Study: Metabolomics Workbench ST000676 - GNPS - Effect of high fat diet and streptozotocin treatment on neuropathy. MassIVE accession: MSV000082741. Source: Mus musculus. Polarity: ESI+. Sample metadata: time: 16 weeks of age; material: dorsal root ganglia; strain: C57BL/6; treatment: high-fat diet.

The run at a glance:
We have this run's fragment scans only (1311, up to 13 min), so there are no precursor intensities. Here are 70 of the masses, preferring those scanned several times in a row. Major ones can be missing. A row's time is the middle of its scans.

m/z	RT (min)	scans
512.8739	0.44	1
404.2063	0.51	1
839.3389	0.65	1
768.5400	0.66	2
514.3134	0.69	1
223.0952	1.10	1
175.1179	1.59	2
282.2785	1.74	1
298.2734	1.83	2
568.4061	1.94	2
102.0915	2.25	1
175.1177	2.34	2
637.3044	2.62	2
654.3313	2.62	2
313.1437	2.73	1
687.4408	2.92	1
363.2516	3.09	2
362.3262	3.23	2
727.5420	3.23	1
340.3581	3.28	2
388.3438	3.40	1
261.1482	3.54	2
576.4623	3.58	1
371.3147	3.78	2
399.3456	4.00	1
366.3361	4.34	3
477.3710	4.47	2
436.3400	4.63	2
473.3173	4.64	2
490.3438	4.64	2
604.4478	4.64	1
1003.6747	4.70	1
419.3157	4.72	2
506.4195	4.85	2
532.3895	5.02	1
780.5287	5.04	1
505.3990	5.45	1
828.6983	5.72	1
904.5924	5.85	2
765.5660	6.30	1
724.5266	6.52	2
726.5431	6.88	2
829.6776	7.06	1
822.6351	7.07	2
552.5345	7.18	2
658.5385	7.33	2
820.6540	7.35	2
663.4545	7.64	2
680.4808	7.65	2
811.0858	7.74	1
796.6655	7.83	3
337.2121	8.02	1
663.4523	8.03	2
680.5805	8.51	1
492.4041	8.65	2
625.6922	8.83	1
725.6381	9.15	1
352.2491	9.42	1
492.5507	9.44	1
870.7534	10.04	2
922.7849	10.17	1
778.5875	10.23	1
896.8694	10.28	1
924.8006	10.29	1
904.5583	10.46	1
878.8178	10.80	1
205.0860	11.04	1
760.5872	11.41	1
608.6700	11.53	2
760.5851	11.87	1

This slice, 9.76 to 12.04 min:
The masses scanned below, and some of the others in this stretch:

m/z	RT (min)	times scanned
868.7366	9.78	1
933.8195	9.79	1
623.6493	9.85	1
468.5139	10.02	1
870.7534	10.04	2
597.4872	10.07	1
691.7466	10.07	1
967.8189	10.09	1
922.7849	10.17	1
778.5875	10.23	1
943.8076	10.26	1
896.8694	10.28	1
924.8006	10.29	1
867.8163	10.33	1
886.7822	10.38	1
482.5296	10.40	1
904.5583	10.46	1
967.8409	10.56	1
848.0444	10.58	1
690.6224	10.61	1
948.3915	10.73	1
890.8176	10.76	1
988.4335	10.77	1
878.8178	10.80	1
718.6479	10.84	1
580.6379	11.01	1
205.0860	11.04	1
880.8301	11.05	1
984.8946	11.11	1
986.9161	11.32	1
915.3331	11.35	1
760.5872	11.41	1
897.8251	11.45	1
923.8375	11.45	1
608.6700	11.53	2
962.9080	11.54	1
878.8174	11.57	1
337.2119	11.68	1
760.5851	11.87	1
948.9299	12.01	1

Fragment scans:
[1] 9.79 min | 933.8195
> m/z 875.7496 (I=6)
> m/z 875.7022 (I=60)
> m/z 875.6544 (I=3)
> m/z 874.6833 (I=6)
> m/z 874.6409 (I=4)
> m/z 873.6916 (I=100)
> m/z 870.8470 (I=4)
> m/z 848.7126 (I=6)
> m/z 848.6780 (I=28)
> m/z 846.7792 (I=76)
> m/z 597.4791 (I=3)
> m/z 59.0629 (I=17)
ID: Tentative composition C57H109N2O7+. This ion alone may not settle the call.

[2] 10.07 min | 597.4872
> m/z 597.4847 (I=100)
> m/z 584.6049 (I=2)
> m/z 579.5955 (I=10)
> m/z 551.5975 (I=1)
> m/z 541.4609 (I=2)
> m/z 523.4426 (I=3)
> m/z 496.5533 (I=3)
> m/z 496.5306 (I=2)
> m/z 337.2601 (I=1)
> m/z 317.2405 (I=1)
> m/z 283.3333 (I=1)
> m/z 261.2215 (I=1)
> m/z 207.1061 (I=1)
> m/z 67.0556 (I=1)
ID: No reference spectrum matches. Formula: undetermined.

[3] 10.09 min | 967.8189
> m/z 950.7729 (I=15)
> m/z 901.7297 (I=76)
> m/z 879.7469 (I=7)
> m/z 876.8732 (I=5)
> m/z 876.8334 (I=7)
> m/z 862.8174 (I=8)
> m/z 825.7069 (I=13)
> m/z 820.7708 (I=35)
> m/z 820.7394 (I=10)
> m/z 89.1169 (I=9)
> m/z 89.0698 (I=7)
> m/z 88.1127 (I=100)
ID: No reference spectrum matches. Formula: undetermined. Small ions: 89.0698 C3H9N2O+, 88.1127 C5H14N+.

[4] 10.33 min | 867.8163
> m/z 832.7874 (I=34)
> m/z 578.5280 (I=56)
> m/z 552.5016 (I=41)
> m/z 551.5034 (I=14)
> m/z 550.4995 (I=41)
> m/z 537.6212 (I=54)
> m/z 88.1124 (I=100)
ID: Tentative composition C54H108NO6+. What was isolated is the M+1 isotope of that ion. Confidence 0.69.

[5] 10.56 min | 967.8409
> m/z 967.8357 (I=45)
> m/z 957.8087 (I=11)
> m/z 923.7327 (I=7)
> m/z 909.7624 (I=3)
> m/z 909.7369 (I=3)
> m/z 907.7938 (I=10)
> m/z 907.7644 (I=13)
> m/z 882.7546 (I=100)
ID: Composition C61H111N2O6+; not identified further. This ion alone may not settle the call. Confidence 0.97.
Annotated peaks:
882.7546 = C56H100NO6+
907.7644 = C58H101NO6+•
907.7938 = C59H105NO5+•
967.8357 = precursor

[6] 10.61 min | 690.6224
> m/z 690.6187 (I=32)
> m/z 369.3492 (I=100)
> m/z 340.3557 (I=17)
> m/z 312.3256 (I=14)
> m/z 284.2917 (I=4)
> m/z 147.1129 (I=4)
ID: Composition C47H80NO2+; not identified further. Confidence 1.00.
Annotated peaks:
312.3256 = C20H42NO+
340.3557 = C22H46NO+
369.3492 = C27H45+
690.6187 = precursor

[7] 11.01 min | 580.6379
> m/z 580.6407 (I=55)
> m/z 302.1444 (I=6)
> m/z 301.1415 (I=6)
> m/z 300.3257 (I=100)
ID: Composition C39H82NO+; not identified further. Confidence 0.93.
Chance of each structure for C39H82NO [M]+:
0.22 hydroxy-icosan-2-yl-methyl-octadecylazanium, CCCCCCCCCCCCCCCCCCC(C)[N+](C)(O)CCCCCCCCCCCCCCCCCC
0.78 not listed
Annotated peaks:
300.3257 = C19H42NO+
580.6407 = precursor

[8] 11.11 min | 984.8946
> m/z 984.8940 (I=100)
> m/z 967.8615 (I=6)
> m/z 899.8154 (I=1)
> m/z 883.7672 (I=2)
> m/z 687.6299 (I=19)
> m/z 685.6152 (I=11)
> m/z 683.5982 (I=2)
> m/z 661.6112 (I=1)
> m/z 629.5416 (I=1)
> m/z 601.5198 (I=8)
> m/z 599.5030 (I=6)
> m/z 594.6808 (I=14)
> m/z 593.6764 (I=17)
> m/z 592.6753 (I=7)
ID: Composition C63H118NO6+; not identified further. Confidence 0.99.
Annotated peaks:
592.6753 = C41H86N+
599.5030 = C39H67O4+
601.5198 = C39H69O4+
661.6112 = C43H81O4+
683.5982 = C45H79O4+
685.6152 = C45H81O4+
687.6299 = C45H83O4+
883.7672 = C57H103O6+
899.8154 = C62H107O3+
967.8615 = C63H115O6+
984.8940 = precursor

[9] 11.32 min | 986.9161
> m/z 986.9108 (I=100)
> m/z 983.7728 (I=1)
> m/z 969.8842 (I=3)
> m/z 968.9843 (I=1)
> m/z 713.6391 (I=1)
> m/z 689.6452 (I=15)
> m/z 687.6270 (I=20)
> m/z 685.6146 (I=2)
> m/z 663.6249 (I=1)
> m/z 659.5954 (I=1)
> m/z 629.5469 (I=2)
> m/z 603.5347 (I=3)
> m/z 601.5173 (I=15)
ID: Tentative composition C63H120NO6+.
Annotated peaks:
601.5173 = C39H69O4+
603.5347 = C39H71O4+
629.5469 = C41H73O4+
659.5954 = C43H79O4+
663.6249 = C43H83O4+
685.6146 = C45H81O4+
687.6270 = C45H83O4+
689.6452 = C45H85O4+
713.6391 = C47H85O4+
969.8842 = C63H117O6+
986.9108 = precursor

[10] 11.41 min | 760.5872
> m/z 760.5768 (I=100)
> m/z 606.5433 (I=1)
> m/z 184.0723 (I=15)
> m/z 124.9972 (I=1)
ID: C42H83NO8P+; most likely C42H82NO8P as [M+H]+. No structure assigned. Confidence 0.93.
Annotated peaks:
184.0723 = C5H15NO4P+
606.5433 = C38H72NO4+
760.5768 = precursor

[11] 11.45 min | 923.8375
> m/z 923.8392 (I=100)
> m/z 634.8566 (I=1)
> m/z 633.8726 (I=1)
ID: Composition C59H112NaO5+; not identified further. This ion alone may not settle the call.

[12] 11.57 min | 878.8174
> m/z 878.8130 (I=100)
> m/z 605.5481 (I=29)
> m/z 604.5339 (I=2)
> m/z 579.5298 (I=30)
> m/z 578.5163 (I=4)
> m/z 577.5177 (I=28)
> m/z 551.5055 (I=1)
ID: triacylglycerol; TG 52:1; C55H104O6; [M+NH4]+.
Annotated peaks:
577.5177 = C37H69O4+
578.5163 = C36H68NO4+
579.5298 = C37H71O4+
605.5481 = C39H73O4+
878.8130 = precursor

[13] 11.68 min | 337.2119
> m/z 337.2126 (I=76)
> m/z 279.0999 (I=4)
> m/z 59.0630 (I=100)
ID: Tentative composition C18H29N2O4+. This ion alone may not settle the call. Some main peaks are unassigned, so the spectrum may be mixed.

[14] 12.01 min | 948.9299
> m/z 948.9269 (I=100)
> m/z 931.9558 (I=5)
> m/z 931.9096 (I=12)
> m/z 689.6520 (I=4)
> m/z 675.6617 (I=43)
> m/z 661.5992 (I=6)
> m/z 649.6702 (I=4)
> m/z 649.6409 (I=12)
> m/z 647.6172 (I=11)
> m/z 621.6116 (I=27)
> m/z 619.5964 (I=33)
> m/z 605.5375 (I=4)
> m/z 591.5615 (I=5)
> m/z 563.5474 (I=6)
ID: Composition C61H122NO5+; not identified further. Confidence 0.99.
Annotated peaks:
619.5964 = C41H79O3+
675.6617 = C45H87O3+
931.9096 = C61H119O5+
948.9269 = precursor

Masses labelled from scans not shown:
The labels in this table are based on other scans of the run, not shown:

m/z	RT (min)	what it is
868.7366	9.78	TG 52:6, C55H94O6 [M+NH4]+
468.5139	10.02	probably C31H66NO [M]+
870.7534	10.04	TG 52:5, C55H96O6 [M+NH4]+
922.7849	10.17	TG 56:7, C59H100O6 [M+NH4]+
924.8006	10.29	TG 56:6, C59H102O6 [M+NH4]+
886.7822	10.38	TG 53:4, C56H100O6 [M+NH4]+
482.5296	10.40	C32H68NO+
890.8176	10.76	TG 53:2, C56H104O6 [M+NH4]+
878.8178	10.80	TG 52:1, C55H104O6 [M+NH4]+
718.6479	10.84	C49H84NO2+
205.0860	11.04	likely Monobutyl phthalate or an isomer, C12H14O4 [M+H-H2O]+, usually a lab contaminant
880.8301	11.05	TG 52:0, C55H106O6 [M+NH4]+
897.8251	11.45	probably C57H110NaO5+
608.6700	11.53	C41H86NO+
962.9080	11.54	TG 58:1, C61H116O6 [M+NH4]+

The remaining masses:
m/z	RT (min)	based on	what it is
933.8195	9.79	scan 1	tentatively C57H109N2O7+
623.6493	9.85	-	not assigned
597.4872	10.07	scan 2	not assigned
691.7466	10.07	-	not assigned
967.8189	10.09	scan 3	not assigned
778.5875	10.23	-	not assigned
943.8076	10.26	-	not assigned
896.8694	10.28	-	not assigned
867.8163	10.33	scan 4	perhaps an isotope peak of C54H108NO6+
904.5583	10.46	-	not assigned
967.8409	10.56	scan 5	probably C61H111N2O6+
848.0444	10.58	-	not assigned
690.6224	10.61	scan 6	C47H80NO2+
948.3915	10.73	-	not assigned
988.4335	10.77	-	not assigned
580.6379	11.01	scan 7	C39H82NO+
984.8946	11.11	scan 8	C63H118NO6+
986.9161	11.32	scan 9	tentatively C63H120NO6+
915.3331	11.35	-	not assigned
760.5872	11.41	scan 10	probably C42H82NO8P [M+H]+
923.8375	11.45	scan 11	probably C59H112NaO5+
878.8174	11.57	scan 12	TG 52:1, C55H104O6 [M+NH4]+
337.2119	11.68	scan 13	tentatively C18H29N2O4+ (the spectrum may be mixed)
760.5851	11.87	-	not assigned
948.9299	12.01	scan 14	C61H122NO5+